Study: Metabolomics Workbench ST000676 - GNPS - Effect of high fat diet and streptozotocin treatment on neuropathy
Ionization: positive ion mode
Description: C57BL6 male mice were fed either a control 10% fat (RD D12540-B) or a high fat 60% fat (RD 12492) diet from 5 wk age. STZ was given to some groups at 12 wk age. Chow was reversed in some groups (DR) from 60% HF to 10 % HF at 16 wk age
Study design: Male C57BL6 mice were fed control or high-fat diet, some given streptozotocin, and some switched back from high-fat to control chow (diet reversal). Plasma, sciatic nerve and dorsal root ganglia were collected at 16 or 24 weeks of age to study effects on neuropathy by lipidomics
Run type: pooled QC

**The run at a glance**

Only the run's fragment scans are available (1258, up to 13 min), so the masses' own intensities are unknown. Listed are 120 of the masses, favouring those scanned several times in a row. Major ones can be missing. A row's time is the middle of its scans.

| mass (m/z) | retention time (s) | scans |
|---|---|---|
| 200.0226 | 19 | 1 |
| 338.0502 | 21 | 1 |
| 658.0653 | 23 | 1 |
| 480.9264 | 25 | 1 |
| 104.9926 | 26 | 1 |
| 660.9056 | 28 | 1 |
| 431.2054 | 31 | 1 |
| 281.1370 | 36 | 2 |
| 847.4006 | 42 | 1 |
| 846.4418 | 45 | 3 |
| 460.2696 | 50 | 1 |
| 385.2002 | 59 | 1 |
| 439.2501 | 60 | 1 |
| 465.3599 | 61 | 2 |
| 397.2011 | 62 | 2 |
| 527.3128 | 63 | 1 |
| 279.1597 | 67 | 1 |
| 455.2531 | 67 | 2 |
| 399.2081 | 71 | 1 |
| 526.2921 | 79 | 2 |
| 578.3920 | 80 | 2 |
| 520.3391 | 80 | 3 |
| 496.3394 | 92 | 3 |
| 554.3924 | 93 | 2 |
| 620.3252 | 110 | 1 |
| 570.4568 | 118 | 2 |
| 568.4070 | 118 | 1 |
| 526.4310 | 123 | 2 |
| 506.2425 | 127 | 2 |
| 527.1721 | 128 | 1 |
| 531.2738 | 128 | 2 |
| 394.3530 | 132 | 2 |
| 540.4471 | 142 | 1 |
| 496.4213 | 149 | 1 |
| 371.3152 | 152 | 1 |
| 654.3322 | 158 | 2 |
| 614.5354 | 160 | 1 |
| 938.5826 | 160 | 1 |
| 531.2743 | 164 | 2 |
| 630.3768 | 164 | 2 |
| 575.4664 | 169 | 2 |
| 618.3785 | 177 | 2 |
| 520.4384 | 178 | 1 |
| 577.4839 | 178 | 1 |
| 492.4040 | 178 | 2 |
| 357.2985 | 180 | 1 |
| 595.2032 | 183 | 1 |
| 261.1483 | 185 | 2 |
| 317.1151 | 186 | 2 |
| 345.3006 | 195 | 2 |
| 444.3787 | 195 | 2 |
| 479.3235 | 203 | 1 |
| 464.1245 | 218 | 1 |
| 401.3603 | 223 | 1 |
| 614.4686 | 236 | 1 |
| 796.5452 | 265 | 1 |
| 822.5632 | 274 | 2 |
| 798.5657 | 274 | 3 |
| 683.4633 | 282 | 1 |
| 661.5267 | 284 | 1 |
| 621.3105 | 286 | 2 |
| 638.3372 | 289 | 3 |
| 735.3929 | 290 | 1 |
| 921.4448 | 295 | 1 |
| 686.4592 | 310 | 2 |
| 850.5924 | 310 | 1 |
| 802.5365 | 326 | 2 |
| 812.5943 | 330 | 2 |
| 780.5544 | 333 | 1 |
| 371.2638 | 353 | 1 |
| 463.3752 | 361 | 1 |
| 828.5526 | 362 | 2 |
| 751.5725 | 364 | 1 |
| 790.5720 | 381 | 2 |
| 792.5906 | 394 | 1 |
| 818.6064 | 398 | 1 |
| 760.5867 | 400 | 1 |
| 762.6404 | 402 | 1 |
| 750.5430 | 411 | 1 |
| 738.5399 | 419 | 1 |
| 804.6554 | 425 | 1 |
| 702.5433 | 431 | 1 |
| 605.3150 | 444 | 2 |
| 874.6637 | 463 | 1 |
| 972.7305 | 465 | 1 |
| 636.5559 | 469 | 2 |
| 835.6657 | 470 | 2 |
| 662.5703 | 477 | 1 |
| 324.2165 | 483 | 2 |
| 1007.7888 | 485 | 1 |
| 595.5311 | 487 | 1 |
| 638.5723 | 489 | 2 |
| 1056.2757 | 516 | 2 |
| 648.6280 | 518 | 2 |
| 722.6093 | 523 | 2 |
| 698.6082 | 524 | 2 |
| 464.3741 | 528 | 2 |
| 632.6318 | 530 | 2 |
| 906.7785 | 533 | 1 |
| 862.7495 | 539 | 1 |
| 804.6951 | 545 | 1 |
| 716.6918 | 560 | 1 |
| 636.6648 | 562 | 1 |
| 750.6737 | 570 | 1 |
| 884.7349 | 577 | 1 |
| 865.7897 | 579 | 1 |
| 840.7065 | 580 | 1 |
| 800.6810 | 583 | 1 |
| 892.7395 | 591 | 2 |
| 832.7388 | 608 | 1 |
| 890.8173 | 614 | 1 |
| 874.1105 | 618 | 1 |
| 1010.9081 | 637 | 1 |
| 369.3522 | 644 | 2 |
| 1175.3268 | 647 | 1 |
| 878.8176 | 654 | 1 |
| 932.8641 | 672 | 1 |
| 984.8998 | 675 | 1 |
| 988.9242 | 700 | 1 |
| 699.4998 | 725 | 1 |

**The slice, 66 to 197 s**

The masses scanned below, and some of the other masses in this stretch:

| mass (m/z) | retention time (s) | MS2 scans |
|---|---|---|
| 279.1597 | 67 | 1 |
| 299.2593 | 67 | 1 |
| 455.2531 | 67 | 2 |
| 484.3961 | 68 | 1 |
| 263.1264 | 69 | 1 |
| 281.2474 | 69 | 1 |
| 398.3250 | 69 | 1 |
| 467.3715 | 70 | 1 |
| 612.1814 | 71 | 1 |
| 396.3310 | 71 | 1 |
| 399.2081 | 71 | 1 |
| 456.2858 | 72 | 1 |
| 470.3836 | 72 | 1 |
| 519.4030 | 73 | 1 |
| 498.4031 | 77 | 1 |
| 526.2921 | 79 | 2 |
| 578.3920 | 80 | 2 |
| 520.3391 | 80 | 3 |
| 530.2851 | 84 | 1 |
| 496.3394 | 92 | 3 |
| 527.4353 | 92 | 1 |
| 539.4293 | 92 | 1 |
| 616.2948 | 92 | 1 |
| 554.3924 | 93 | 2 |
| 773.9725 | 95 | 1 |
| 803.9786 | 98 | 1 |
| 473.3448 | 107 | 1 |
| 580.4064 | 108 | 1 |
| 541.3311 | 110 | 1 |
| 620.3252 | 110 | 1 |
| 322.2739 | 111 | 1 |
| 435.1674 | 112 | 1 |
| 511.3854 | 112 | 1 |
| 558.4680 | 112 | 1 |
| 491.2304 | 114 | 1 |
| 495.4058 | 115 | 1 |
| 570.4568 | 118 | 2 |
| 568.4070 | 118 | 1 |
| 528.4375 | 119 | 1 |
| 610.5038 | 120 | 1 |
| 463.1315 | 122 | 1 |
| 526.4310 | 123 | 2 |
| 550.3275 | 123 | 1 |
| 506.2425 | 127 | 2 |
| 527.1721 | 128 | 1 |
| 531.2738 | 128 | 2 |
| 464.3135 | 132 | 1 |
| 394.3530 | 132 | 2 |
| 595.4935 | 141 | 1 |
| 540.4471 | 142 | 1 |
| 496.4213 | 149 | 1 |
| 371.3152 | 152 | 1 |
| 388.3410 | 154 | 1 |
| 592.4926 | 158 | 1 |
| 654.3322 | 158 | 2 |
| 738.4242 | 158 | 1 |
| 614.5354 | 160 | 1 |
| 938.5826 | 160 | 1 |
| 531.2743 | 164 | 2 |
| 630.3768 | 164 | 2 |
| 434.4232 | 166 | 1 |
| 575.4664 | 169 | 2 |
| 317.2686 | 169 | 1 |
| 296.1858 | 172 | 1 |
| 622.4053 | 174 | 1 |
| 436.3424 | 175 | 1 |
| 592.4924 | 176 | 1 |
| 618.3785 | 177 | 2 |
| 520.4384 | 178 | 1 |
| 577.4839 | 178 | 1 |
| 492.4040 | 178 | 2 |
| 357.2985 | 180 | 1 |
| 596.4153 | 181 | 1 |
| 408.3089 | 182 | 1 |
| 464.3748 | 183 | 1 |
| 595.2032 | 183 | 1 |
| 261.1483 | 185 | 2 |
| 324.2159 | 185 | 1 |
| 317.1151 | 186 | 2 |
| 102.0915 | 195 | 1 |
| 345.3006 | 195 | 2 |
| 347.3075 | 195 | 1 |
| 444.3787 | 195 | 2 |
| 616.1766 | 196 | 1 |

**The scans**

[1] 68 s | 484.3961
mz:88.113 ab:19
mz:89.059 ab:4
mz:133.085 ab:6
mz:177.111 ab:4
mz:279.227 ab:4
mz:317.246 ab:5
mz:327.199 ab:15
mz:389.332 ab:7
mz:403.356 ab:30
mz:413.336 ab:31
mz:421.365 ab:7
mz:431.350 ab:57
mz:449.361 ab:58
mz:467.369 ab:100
Losses from the precursor: NH3 to 467.369. Small ions: 88.113 C5H14N+.

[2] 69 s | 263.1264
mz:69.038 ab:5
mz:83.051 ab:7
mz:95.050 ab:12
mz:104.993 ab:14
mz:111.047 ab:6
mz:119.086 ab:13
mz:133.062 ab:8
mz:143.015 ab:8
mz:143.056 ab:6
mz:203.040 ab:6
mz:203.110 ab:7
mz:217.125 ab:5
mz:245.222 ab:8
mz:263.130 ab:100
Small ions: 119.086 C9H11+, 95.050 C6H7O+.

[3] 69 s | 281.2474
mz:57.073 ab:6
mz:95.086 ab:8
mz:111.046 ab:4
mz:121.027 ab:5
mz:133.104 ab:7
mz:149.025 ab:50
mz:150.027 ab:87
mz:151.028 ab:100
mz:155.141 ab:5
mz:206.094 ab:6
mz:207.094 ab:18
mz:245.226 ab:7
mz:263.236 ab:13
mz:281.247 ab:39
Ion formula probably C18H33O2+. This ion alone may not settle the call. Some main peaks are unassigned, so the spectrum may be mixed.

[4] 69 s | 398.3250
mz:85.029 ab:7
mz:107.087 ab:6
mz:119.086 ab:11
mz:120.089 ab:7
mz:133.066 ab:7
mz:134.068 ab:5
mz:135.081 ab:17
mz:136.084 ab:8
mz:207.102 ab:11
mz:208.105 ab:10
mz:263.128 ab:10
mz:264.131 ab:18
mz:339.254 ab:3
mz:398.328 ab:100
Ion formula probably C23H44NO4+.

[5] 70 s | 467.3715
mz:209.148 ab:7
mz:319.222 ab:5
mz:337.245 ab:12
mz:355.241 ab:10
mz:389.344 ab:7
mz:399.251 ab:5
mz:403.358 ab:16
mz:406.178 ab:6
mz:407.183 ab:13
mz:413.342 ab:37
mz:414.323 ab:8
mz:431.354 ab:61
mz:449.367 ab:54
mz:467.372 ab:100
Ion formula probably C28H51O5+. The call may need more than this one scan.
Annotated peaks: 467.372 = precursor | 431.354 = C28H47O3+ loss of 2 H2O | 413.342 = C28H45O2+ loss of 3 H2O | 403.358 = C27H47O2+ loss of CH2O2 + H2O

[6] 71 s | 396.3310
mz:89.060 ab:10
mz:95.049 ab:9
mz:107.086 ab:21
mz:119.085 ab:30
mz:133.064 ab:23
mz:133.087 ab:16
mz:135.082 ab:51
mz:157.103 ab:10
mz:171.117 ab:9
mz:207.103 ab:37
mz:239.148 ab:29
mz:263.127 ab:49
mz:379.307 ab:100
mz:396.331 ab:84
C20H46NO6+; most likely C20H42O6 as [M+NH4]+. No structure assigned.
Ranked candidates for C20H42O6 [M+NH4]+: 0.47 2-[2-[2-[2-(2-decoxyethoxy)ethoxy]ethoxy]ethoxy]ethanol, CCCCCCCCCCOCCOCCOCCOCCOCCO | 0.53 other
Annotated peaks: 396.331 = precursor | 379.307 = C20H43O6+ loss of NH3 | 239.148 = C10H23O6+ | 171.117 = C13H15+ | 133.064 = C9H9O+ | 119.085 = C9H11+ | 107.086 = C8H11+ | 95.049 = C6H7O+ | 89.060 = C4H9O2+

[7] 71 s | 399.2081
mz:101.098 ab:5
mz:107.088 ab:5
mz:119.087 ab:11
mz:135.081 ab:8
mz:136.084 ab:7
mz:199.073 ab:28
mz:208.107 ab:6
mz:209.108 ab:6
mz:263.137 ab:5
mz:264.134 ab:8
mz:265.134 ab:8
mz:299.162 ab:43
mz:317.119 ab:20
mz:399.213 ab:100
Small ions: 135.081 C9H11O+.

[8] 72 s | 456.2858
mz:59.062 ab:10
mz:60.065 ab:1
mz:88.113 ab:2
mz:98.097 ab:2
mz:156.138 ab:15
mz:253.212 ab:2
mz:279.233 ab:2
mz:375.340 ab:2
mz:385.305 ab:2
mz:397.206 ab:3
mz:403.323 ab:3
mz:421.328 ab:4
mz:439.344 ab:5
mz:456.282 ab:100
Small ions: 98.097 C6H12N+, 88.113 C5H14N+.

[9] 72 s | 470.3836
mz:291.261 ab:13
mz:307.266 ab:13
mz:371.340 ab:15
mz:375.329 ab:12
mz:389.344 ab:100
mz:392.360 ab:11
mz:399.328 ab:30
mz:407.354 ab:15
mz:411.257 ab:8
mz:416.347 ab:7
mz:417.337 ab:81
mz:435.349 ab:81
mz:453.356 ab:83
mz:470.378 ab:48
C27H52NO5+; most likely C27H48O5 as [M+NH4]+. No structure assigned.
Annotated peaks: 470.378 = precursor | 453.356 = C27H49O5+ loss of NH3 | 435.349 = C27H47O4+ loss of H2O + NH3 | 417.337 = C27H45O3+ loss of 2 H2O + NH3 | 407.354 = C26H47O3+ loss of CH5NO2 | 399.328 = C27H43O2+

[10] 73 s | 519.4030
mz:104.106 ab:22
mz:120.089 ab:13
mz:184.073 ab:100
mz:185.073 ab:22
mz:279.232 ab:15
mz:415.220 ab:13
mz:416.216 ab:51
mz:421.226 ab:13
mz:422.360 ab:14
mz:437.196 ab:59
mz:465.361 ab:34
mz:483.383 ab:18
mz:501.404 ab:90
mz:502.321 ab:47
Losses from the precursor: 2 H2O to 483.383. Small ions: 104.106 C5H14NO+.

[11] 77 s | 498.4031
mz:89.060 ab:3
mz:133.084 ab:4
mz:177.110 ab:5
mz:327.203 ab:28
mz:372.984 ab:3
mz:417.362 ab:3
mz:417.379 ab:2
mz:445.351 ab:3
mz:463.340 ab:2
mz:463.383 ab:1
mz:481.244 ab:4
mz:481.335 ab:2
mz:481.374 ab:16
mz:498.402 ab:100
C25H56NO8+; most likely C25H52O8 as [M+NH4]+. No structure assigned. A better scan would help confirm this.
Ranked candidates for C25H52O8 [M+NH4]+: 0.29 CCCCCCCCCCCOCCOCCOCCOCCOCCOCCOCCO | 0.04 CCCCCCCCCC(C)OCCOCCOCCOCCOCCOCCOCCO (in silico) | 0.67 other
Annotated peaks: 498.402 = precursor | 481.374 = C25H53O8+ loss of NH3 | 445.351 = C25H49O6+ loss of 2 H2O + NH3 | 327.203 = C14H31O8+ | 89.060 = C4H9O2+

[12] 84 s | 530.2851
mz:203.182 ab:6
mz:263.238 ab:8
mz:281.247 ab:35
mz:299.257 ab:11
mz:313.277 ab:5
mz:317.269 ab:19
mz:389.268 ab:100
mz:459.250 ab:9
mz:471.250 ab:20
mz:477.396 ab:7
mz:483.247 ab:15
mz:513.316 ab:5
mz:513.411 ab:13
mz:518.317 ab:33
Ion formula probably C26H45NO8P+.
Annotated peaks: 483.247 = C25H40O7P+ loss of CH5NO | 471.250 = C24H40O7P+ loss of C2H5NO | 459.250 = C23H40O7P+ loss of C3H5NO | 389.268 = C24H37O4+ | 317.269 = C18H37O4+ | 299.257 = C18H35O3+ | 281.247 = C18H33O2+ | 263.238 = C18H31O+

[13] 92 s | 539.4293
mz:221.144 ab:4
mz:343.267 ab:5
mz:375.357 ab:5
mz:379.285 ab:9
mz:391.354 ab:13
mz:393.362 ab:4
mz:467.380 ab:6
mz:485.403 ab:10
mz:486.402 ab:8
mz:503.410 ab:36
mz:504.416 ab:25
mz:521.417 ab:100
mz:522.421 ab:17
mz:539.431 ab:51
Losses from the precursor: H2O to 521.417, 2 H2O to 503.410.

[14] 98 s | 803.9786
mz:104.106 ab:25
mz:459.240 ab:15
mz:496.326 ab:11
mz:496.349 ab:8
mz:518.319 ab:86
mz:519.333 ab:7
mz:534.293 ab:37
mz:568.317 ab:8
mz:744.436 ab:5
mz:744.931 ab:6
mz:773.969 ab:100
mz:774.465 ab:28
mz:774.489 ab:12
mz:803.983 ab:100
Losses from the precursor: CH2O to 773.969. Small ions: 104.106 C5H14NO+.

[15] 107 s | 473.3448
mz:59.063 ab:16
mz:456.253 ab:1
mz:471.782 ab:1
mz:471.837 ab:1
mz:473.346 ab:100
Ion formula C24H50NaO7+; adduct and structure open. This ion alone may not settle the call.

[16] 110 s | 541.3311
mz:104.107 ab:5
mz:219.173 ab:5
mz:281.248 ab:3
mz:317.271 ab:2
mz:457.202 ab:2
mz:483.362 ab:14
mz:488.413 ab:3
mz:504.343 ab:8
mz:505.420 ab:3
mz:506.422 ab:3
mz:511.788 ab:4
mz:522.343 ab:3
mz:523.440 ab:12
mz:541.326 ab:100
Small ions: 104.107 C5H14NO+.

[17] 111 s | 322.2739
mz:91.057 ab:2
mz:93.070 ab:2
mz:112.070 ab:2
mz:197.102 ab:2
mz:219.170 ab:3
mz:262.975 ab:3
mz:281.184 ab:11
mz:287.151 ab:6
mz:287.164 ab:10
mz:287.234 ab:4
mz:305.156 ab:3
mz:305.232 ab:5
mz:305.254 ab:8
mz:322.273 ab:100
Ion formula C20H36NO2+; adduct and structure open.

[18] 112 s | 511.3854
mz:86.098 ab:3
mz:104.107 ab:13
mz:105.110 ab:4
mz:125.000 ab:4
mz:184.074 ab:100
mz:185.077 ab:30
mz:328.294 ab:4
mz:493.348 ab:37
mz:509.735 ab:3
C25H56N2O6P+; most likely C25H52NO6P as [M+NH4]+. No structure assigned. Likely class: Glycerophospholipids.
Annotated peaks: 184.074 = C5H15NO4P+ | 125.000 = C2H6O4P+ | 104.107 = C5H14NO+

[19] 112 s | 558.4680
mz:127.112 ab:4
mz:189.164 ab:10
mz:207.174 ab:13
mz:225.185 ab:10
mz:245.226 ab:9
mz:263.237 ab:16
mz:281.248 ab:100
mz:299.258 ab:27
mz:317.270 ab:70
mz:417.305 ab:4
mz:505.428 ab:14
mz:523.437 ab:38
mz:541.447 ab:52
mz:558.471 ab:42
Ion formula probably C32H64NO6+.
Annotated peaks: 558.471 = precursor | 541.447 = C32H61O6+ loss of NH3 | 523.437 = C32H59O5+ loss of H2O + NH3 | 505.428 = C32H57O4+ loss of 2 H2O + NH3 | 317.270 = C18H37O4+ | 299.258 = C18H35O3+ | 281.248 = C18H33O2+ | 263.237 = C18H31O+ | 245.226 = C18H29+ | 225.185 = C14H25O2+ | 207.174 = C14H23O+ | 189.164 = C14H21+ | 127.112 = C8H15O+

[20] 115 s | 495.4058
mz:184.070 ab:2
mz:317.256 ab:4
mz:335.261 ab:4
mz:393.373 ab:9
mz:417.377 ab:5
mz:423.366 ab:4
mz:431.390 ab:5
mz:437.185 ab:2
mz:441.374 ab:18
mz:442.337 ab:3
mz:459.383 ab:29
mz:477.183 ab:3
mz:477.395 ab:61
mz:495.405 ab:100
C30H55O5+; most likely C30H54O5 as [M+H]+. No structure assigned.
Annotated peaks: 495.405 = precursor | 477.395 = C30H53O4+ loss of H2O | 459.383 = C30H51O3+ loss of 2 H2O | 441.374 = C30H49O2+ loss of 3 H2O | 431.390 = C29H51O2+ loss of CH2O2 + H2O | 393.373 = C26H49O2+

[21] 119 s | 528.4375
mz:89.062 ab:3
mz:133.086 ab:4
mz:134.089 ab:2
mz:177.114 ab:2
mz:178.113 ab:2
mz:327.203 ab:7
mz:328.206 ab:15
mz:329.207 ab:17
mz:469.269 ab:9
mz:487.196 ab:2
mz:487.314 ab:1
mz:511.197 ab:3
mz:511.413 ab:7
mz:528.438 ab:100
Ion formula probably C27H60NO8+. The selected precursor is its M+2 isotope peak.

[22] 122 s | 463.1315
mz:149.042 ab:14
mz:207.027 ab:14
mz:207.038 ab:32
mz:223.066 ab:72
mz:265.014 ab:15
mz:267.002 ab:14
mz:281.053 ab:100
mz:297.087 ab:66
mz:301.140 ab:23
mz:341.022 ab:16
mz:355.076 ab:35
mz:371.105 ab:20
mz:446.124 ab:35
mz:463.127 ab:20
Reads as siloxane background ion.

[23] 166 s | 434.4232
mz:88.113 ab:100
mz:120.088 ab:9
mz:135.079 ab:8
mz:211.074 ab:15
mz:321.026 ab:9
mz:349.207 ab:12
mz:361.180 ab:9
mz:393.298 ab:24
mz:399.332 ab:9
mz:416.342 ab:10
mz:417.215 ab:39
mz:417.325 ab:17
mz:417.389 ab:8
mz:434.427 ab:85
Small ions: 88.113 C5H14N+.

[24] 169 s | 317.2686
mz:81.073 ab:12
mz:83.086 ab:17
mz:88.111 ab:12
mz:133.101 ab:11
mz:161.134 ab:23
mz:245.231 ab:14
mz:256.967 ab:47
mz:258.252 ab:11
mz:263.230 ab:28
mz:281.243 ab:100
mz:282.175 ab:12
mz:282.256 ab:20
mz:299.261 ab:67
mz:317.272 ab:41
Ion formula C18H37O4+; adduct and structure open. A better scan would help confirm this.

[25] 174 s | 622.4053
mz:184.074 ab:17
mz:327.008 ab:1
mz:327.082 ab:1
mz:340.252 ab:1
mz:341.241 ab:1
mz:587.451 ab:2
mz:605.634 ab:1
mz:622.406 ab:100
Probably PC 23:1;O, C31H60NO9P, as [M+H]+.
Annotated peaks: 622.406 = precursor | 184.074 = C5H15NO4P+

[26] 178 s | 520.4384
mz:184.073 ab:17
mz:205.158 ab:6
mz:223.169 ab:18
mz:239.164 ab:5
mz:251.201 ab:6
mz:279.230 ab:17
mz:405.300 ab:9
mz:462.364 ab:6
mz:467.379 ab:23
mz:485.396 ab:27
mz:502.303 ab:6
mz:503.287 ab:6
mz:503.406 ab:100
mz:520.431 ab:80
Formula candidates: C32H58NO4+ 0.51. Under C32H58NO4+: fragments: 503.406 C32H55O4+, 485.396 C32H53O3+, 405.300 C25H41O4+, 279.230 C18H31O2+, 251.201 C16H27O2+, 239.164 C14H23O3+, 223.169 C14H23O2+, 205.158 C14H21O+.

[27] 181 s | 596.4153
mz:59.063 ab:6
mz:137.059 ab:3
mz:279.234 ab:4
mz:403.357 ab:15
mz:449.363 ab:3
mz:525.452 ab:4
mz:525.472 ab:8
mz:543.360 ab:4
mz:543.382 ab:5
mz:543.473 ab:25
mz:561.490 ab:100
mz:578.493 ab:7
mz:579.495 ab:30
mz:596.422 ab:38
Ion formula probably C33H58NO8+. Some main peaks are unassigned, so the spectrum may be mixed.

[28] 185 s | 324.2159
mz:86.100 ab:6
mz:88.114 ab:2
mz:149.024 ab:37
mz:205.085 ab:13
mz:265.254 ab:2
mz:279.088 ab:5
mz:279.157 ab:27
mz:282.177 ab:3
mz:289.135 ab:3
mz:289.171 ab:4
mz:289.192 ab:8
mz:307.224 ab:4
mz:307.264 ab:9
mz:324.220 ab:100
Ion formula probably C18H30NO4+. The call may need more than this one scan.

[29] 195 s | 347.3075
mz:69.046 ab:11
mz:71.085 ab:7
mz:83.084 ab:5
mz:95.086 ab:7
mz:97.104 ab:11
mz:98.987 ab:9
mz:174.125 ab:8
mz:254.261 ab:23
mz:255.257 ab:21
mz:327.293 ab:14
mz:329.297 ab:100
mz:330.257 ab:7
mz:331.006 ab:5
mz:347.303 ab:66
Formula candidates: C22H39N2O+ 0.51; C20H44O2P+ 0.14. Top candidate: [M+H]+ of C22H38N2O. Under C22H39N2O+: fragments: 329.297 C22H37N2+, 95.086 C7H11+, 71.085 C5H11+. Losses from the precursor: H2O to 329.297.

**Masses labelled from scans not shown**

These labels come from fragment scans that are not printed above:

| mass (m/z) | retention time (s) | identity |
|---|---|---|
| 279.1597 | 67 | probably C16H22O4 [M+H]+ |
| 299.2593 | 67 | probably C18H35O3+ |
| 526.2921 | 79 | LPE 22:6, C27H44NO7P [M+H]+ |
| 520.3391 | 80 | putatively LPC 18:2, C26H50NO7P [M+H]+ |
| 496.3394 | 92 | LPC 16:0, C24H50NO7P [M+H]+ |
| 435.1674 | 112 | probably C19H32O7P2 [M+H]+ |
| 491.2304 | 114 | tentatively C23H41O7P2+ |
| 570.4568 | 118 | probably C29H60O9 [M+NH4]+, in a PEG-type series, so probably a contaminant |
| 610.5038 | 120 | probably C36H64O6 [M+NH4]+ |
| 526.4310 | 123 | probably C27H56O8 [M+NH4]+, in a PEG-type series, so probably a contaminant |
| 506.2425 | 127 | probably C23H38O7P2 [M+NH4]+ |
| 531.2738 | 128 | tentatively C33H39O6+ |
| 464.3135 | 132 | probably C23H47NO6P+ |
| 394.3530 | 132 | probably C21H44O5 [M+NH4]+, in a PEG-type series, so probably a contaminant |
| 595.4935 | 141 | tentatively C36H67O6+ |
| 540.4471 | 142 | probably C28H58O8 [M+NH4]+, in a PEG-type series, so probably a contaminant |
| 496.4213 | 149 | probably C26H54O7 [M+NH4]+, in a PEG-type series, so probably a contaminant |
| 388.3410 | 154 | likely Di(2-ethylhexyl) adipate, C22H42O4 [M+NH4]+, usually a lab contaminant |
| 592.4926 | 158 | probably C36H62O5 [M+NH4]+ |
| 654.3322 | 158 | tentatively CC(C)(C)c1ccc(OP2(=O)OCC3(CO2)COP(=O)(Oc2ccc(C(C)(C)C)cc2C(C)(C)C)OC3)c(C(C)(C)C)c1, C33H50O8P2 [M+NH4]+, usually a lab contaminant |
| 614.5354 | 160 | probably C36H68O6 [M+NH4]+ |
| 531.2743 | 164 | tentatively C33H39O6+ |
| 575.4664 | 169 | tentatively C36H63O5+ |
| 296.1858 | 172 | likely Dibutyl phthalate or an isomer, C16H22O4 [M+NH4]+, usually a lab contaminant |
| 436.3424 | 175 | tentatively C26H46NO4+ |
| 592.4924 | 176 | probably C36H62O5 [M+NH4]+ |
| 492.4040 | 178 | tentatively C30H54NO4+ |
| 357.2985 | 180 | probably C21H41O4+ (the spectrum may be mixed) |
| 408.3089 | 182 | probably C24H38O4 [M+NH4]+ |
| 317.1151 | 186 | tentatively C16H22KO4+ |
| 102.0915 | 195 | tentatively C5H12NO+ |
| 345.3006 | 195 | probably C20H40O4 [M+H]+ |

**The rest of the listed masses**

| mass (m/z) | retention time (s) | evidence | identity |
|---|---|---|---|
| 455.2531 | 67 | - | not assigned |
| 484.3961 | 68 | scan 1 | not assigned |
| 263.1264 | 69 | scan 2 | not assigned |
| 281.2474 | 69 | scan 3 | tentatively C18H33O2+ (the spectrum may be mixed) |
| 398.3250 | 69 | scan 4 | tentatively C23H44NO4+ |
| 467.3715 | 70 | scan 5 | tentatively C28H51O5+ |
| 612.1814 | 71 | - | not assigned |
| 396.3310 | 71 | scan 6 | probably C20H42O6 [M+NH4]+ |
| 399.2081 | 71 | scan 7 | not assigned |
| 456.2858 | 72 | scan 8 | not assigned |
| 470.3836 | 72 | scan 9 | probably C27H48O5 [M+NH4]+ |
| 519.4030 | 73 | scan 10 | not assigned |
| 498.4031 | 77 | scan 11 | probably C25H52O8 [M+NH4]+ |
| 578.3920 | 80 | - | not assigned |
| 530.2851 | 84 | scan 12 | tentatively C26H45NO8P+ |
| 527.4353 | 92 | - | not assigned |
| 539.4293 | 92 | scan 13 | not assigned |
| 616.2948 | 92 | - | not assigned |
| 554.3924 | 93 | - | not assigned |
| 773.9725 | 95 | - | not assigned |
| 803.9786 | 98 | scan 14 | not assigned |
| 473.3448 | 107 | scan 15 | probably C24H50NaO7+ |
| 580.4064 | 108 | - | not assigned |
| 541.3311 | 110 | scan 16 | not assigned |
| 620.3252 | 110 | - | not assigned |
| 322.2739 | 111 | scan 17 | probably C20H36NO2+ |
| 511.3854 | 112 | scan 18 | probably C25H52NO6P [M+NH4]+ |
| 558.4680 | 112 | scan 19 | tentatively C32H64NO6+ |
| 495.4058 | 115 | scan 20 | probably C30H54O5 [M+H]+ |
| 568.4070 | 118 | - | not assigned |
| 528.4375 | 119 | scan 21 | perhaps an isotope peak of C27H60NO8+ |
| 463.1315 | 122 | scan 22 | probably a siloxane background ion |
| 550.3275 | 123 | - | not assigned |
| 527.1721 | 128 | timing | probably [M+K]+ of the molecule that gives 506.2425 (C23H38O7P2) |
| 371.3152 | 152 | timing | probably [M+H]+ of the molecule that gives 388.3410 (likely Di(2-ethylhexyl) adipate), usually a lab contaminant |
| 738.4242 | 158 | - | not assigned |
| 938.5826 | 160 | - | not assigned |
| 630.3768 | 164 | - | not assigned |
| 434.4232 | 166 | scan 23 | not assigned |
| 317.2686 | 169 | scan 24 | probably C18H37O4+ |
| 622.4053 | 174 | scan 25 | likely PC 23:1;O, C31H60NO9P [M+H]+ |
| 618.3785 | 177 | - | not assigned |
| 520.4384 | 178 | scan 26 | not assigned |
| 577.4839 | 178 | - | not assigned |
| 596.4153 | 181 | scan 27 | tentatively C33H58NO8+ (the spectrum may be mixed) |
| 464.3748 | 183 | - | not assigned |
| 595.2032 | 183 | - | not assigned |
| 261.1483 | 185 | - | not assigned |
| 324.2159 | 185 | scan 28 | tentatively C18H30NO4+ |
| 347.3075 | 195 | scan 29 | not assigned |
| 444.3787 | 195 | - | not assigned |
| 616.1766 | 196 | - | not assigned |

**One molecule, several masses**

- At 127 s, 2 masses probably come from one molecule, C23H38O7P2: 506.2425 [M+NH4]+ and 527.1721 [M+K]+.
- At 154 s, 2 masses probably come from one molecule, likely Di(2-ethylhexyl) adipate (C22H42O4), usually a lab contaminant: 388.3410 [M+NH4]+ and 371.3152 [M+H]+.